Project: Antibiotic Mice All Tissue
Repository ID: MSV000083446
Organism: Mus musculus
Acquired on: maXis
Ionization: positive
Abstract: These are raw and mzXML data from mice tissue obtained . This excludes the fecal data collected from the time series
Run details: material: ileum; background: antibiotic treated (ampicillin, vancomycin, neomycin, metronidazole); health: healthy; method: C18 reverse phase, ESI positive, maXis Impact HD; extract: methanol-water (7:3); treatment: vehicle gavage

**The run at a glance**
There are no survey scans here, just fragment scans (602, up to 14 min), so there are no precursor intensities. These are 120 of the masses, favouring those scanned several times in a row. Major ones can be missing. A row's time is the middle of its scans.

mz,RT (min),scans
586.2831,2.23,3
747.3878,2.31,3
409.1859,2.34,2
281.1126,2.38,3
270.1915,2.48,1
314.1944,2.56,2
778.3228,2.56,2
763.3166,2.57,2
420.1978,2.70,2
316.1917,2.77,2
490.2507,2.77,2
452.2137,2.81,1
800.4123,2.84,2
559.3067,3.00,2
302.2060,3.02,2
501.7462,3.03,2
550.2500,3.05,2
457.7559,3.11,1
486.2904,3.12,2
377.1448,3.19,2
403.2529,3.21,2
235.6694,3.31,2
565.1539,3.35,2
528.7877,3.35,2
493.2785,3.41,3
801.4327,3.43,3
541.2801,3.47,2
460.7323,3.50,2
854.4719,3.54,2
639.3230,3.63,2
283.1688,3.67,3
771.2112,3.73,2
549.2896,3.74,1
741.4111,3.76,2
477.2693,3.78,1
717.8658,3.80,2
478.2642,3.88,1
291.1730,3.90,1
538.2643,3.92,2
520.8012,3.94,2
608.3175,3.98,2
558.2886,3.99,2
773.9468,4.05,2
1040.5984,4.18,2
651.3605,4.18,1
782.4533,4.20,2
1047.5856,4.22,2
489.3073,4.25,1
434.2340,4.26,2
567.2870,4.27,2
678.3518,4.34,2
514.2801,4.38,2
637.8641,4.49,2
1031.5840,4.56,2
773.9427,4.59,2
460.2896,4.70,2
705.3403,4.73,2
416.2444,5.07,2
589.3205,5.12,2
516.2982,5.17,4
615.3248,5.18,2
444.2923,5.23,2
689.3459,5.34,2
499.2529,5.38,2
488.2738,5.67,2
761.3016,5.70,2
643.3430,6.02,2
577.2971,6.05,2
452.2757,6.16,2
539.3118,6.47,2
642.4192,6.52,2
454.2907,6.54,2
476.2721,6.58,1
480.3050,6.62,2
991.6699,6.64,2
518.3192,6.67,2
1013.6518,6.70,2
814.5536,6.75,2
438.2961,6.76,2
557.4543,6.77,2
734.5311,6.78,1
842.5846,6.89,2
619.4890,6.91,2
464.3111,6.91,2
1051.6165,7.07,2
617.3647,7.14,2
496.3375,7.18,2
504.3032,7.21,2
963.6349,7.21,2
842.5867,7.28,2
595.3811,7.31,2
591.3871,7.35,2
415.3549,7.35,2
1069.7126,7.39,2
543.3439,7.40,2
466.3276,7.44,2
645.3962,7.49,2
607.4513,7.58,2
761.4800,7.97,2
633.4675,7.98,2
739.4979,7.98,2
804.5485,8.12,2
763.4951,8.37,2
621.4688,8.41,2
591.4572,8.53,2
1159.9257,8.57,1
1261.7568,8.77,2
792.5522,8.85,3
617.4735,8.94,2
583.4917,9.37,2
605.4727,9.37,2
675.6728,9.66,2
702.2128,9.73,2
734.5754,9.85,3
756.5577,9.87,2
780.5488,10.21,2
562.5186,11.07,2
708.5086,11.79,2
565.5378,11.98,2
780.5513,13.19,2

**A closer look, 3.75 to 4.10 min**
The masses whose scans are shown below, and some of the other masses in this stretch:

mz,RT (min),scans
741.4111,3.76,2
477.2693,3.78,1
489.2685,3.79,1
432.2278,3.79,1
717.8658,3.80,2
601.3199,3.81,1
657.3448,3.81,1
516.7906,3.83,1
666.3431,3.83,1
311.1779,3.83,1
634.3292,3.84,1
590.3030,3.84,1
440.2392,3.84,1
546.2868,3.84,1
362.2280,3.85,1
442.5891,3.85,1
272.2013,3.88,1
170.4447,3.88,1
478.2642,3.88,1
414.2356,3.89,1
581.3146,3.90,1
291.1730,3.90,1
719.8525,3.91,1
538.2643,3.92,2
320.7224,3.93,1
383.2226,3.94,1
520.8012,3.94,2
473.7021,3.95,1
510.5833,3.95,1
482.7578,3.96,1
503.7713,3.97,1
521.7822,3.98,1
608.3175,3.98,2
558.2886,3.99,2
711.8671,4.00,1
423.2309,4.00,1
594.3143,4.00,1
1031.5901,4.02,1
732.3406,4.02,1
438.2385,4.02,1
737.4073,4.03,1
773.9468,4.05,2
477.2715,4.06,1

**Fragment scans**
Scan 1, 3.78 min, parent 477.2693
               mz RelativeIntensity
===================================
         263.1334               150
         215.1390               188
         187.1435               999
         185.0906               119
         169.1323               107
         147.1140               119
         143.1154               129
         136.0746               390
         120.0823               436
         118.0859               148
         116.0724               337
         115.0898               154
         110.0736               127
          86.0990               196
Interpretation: Tentative composition C24H37N4O6+.
Annotated peaks: 263.1334 C9H19N4O5+; 215.1390 C10H19N2O3+; 187.1435 C9H19N2O2+; 185.0906 C8H13N2O3+; 169.1323 C9H17N2O+; 136.0746 C8H10NO+; 118.0859 C5H12NO2+

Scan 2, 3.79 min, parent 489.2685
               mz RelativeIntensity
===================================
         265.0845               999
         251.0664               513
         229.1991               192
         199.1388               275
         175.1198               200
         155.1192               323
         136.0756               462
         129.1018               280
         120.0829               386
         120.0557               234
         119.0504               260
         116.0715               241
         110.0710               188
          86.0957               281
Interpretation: Tentative composition C25H37N4O6+. A better scan would help confirm this.
Annotated peaks: 265.0845 C17H13O3+; 251.0664 C11H11N2O5+; 136.0756 C8H10NO+; 129.1018 C6H13N2O+; 120.0557 C6H6N3+; 110.0710 C5H8N3+; 86.0957 C5H12N+

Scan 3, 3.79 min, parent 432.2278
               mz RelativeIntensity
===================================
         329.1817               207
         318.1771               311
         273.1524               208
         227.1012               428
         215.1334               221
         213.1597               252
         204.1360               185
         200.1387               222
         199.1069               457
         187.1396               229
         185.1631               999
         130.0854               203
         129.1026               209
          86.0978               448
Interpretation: Fragments with one fitting formula: 129.1026 C6H13N2O+. No formula scored well. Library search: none.

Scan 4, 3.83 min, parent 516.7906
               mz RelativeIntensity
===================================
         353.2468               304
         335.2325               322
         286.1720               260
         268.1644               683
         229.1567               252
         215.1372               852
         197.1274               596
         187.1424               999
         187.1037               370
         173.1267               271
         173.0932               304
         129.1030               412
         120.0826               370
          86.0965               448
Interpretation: Fragments with one fitting formula: 86.0965 C5H12N+. Possible markers: 86.0965 (leucine or isoleucine immonium). No formula scored well. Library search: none.

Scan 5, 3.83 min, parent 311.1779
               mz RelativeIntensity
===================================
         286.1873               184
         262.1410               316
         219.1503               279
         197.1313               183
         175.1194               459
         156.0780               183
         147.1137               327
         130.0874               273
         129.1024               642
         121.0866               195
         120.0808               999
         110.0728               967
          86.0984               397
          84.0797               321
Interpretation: Fragments with one fitting formula: 129.1024 C6H13N2O+, 120.0808 C8H10N+, 84.0797 C5H10N+. Possible markers: 120.0808 (phenylalanine immonium), 84.0797 (lysine or pipecolate immonium). Tentative formulas, best first: C16H27N2O2S+, score 0.08. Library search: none.

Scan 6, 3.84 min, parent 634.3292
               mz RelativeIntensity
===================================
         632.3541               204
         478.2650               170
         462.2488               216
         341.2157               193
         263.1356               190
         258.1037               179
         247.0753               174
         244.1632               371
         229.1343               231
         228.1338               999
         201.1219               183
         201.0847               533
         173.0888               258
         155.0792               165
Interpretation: No formula scored well. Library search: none.

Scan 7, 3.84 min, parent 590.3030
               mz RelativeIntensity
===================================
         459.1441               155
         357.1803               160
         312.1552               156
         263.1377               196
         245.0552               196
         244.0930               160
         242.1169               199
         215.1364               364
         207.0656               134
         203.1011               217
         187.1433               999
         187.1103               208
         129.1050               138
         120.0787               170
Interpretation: No formula scored well. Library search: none.

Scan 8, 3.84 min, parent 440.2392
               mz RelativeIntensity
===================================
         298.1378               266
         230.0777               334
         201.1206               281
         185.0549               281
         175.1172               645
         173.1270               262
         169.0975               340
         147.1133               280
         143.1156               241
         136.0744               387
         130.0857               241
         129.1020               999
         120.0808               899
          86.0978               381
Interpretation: Fragments with one fitting formula: 120.0808 C8H10N+. Possible markers: 120.0808 (phenylalanine immonium). No formula scored well. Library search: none.

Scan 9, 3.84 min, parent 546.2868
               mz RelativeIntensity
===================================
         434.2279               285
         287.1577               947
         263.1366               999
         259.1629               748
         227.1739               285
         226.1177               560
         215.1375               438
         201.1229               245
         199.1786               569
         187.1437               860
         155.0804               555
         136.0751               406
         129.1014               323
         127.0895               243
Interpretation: Tentative composition C22H40N7O9+. This spectrum alone may not be enough to confirm it.
Annotated peaks: 434.2279 C20H30N6O5+•; 227.1739 C12H23N2O2+; 226.1177 C10H16N3O3+; 215.1375 C10H19N2O3+; 201.1229 C9H17N2O3+; 187.1437 C9H19N2O2+; 155.0804 C7H11N2O2+; 136.0751 C8H10NO+; 129.1014 C6H13N2O+

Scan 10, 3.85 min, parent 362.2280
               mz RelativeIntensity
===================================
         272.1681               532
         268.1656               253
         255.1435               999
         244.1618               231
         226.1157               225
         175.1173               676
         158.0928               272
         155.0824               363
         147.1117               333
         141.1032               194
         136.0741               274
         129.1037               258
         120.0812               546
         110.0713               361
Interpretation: Fragments with one fitting formula: 147.1117 C6H15N2O2+, 120.0812 C8H10N+. Possible markers: 120.0812 (phenylalanine immonium). No formula scored well. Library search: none.

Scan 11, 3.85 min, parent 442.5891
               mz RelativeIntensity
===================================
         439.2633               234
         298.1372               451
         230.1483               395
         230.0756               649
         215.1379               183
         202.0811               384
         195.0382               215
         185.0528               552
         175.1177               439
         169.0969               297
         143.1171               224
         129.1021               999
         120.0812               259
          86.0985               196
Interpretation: Fragments with one fitting formula: 129.1021 C6H13N2O+, 120.0812 C8H10N+. Possible markers: 120.0812 (phenylalanine immonium). No formula scored well. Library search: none.

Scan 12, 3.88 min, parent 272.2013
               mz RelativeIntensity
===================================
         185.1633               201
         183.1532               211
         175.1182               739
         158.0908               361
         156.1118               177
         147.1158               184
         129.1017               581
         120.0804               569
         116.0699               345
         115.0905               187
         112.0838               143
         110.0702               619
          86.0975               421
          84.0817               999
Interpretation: Fragments with one fitting formula: 147.1158 C11H15+, 120.0804 C8H10N+. Possible markers: 120.0804 (phenylalanine immonium). No formula scored well. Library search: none.

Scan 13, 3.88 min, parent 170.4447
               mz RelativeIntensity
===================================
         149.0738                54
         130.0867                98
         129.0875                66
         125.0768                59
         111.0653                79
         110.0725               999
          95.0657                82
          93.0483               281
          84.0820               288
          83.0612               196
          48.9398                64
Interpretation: No formula scored well. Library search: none.

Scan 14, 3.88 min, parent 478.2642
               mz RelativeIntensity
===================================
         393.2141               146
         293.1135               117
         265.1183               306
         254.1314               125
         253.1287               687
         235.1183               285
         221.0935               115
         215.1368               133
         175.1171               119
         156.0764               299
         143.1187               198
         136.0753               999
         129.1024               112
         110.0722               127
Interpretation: Fragments with one fitting formula: 129.1024 C6H13N2O+. No formula scored well. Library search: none.

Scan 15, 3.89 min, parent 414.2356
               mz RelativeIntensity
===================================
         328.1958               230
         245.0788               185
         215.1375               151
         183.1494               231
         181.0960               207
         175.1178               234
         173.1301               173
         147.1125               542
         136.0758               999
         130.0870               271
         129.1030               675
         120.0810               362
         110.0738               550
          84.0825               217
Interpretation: Fragments with one fitting formula: 136.0758 C8H10NO+, 120.0810 C8H10N+. Possible markers: 136.0758 (tyrosine immonium), 120.0810 (phenylalanine immonium). No formula scored well. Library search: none.

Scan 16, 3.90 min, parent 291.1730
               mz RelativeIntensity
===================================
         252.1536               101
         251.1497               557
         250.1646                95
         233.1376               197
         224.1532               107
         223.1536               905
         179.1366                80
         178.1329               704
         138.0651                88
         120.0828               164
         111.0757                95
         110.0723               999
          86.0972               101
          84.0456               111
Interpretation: Fragments with one fitting formula: 86.0972 C5H12N+. No formula scored well. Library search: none.

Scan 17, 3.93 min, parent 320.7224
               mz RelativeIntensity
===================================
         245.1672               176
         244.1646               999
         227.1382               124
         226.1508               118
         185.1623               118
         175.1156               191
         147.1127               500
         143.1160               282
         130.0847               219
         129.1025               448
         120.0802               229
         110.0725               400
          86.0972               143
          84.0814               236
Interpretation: Fragments with one fitting formula: 120.0802 C8H10N+, 84.0814 C5H10N+. Possible markers: 120.0802 (phenylalanine immonium), 84.0814 (lysine or pipecolate immonium). No formula scored well. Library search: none.

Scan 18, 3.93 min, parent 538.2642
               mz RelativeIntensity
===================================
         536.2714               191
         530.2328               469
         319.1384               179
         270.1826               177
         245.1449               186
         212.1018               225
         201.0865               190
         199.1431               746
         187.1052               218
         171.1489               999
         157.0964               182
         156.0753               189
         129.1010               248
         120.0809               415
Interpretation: Fragments with one fitting formula: 120.0809 C8H10N+. Possible markers: 120.0809 (phenylalanine immonium). No formula scored well. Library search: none.

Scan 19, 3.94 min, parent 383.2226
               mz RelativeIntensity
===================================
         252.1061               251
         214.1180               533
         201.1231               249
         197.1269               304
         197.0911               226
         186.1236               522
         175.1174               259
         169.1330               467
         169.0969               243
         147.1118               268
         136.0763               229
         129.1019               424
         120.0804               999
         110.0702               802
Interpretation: Fragments with one fitting formula: 147.1118 C6H15N2O2+, 120.0804 C8H10N+, 110.0702 C5H8N3+. Possible markers: 120.0804 (phenylalanine immonium), 110.0702 (histidine immonium). No formula scored well. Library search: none.

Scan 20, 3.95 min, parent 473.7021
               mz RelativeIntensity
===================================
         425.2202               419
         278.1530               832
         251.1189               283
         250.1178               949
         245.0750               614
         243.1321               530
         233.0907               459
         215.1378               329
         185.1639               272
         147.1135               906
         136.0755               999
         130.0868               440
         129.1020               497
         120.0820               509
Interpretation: Fragments with one fitting formula: 136.0755 C8H10NO+, 130.0868 C6H12NO2+. Possible markers: 136.0755 (tyrosine immonium). No formula scored well. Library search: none.

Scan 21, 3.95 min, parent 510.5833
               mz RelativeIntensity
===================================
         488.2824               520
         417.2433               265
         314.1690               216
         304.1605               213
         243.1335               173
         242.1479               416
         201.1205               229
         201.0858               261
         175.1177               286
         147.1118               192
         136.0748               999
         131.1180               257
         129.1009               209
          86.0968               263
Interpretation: Fragments with one fitting formula: 147.1118 C6H15N2O2+, 131.1180 C6H15N2O+, 86.0968 C5H12N+. Possible markers: 86.0968 (leucine or isoleucine immonium). No formula scored well. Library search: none.

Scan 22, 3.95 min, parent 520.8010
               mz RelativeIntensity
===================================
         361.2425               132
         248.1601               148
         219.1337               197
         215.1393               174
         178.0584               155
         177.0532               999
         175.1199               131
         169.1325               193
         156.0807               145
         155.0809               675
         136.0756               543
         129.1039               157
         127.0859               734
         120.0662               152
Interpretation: Fragments with one fitting formula: 156.0807 C11H10N+, 136.0756 C8H10NO+. Possible markers: 136.0756 (tyrosine immonium). No formula scored well. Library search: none.

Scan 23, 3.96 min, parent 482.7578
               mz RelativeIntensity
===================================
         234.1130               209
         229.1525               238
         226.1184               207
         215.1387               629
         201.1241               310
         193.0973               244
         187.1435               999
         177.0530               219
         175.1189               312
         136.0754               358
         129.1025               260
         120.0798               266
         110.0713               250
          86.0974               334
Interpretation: Fragments with one fitting formula: 129.1025 C6H13N2O+, 120.0798 C8H10N+. Possible markers: 120.0798 (phenylalanine immonium). No formula scored well. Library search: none.

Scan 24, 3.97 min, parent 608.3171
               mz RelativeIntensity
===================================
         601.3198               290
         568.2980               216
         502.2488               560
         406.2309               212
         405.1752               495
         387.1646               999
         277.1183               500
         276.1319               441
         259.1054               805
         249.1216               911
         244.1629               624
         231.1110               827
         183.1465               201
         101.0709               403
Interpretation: Fragments with one fitting formula: 101.0709 C4H9N2O+. No formula scored well. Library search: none.

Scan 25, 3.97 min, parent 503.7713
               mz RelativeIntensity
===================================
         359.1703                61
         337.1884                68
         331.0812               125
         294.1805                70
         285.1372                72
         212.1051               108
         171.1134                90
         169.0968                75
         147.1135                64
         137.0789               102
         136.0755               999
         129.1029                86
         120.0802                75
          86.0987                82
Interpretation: Fragments with one fitting formula: 136.0755 C8H10NO+, 120.0802 C8H10N+. Possible markers: 136.0755 (tyrosine immonium). No formula scored well. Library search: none.

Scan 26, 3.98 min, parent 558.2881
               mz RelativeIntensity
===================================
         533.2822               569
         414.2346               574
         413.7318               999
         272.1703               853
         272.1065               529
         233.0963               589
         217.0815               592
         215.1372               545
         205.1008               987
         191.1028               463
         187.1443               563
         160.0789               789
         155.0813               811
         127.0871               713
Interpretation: Tentative composition C26H41N5NaO7+. This spectrum alone may not be enough to confirm it.
Annotated peaks: 272.1703 C11H22N5O3+; 272.1065 C19H14NO+; 233.0963 C17H13O+; 205.1008 C16H13+; 155.0813 C7H11N2O2+; 127.0871 C6H11N2O+

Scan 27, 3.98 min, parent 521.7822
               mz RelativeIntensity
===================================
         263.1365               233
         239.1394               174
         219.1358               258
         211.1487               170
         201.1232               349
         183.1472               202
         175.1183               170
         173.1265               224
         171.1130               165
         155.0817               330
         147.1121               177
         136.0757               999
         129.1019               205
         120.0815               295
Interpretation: Fragments with one fitting formula: 147.1121 C6H15N2O2+, 136.0757 C8H10NO+. Possible markers: 136.0757 (tyrosine immonium). No formula scored well. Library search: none.

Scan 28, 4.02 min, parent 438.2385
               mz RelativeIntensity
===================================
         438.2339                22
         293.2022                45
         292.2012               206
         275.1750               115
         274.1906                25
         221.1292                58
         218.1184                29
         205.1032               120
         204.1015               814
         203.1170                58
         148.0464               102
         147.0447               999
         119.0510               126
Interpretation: Tentative composition C25H32N3O4+. A better scan would help confirm this.

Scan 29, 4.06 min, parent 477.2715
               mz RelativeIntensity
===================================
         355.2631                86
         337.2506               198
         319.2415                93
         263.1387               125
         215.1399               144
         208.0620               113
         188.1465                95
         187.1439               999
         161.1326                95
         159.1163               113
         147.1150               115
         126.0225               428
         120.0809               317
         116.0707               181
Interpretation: Ion C24H37N4O6+, likely [M+H]+ of C24H36N4O6; structure open.
Annotated peaks: 337.2506 C22H31N3+•; 263.1387 C14H19N2O3+; 215.1399 C13H17N3+•; 208.0620 C13H8N2O+•; 187.1439 C9H19N2O2+; 161.1326 C12H17+; 159.1163 C12H15+; 120.0809 C8H10N+; 116.0707 C5H10NO2+

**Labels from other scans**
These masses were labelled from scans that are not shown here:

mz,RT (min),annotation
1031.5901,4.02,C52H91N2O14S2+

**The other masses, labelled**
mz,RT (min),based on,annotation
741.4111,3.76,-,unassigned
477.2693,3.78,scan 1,tentatively C24H37N4O6+
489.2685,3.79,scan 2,tentatively C25H37N4O6+
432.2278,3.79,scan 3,unassigned
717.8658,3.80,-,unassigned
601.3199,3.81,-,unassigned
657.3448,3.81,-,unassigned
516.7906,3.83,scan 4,unassigned
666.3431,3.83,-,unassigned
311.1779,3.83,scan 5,unassigned
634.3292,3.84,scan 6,unassigned
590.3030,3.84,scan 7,unassigned
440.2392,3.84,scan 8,unassigned
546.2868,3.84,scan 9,tentatively C22H40N7O9+
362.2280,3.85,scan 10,unassigned
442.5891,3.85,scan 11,unassigned
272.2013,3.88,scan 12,unassigned
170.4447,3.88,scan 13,unassigned
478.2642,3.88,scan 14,unassigned
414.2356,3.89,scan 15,unassigned
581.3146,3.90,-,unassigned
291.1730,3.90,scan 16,unassigned
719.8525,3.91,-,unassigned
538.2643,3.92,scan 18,unassigned
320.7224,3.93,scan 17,unassigned
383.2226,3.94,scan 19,unassigned
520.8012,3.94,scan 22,unassigned
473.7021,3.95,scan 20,unassigned
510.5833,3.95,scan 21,unassigned
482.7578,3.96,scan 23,unassigned
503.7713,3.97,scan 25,unassigned
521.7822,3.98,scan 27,unassigned
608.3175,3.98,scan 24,unassigned
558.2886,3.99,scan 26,tentatively C26H41N5NaO7+
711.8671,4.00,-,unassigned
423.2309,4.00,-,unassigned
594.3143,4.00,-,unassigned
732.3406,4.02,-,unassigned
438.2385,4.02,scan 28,tentatively C25H32N3O4+
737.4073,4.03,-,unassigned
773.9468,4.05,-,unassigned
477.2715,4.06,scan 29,probably C24H36N4O6 [M+H]+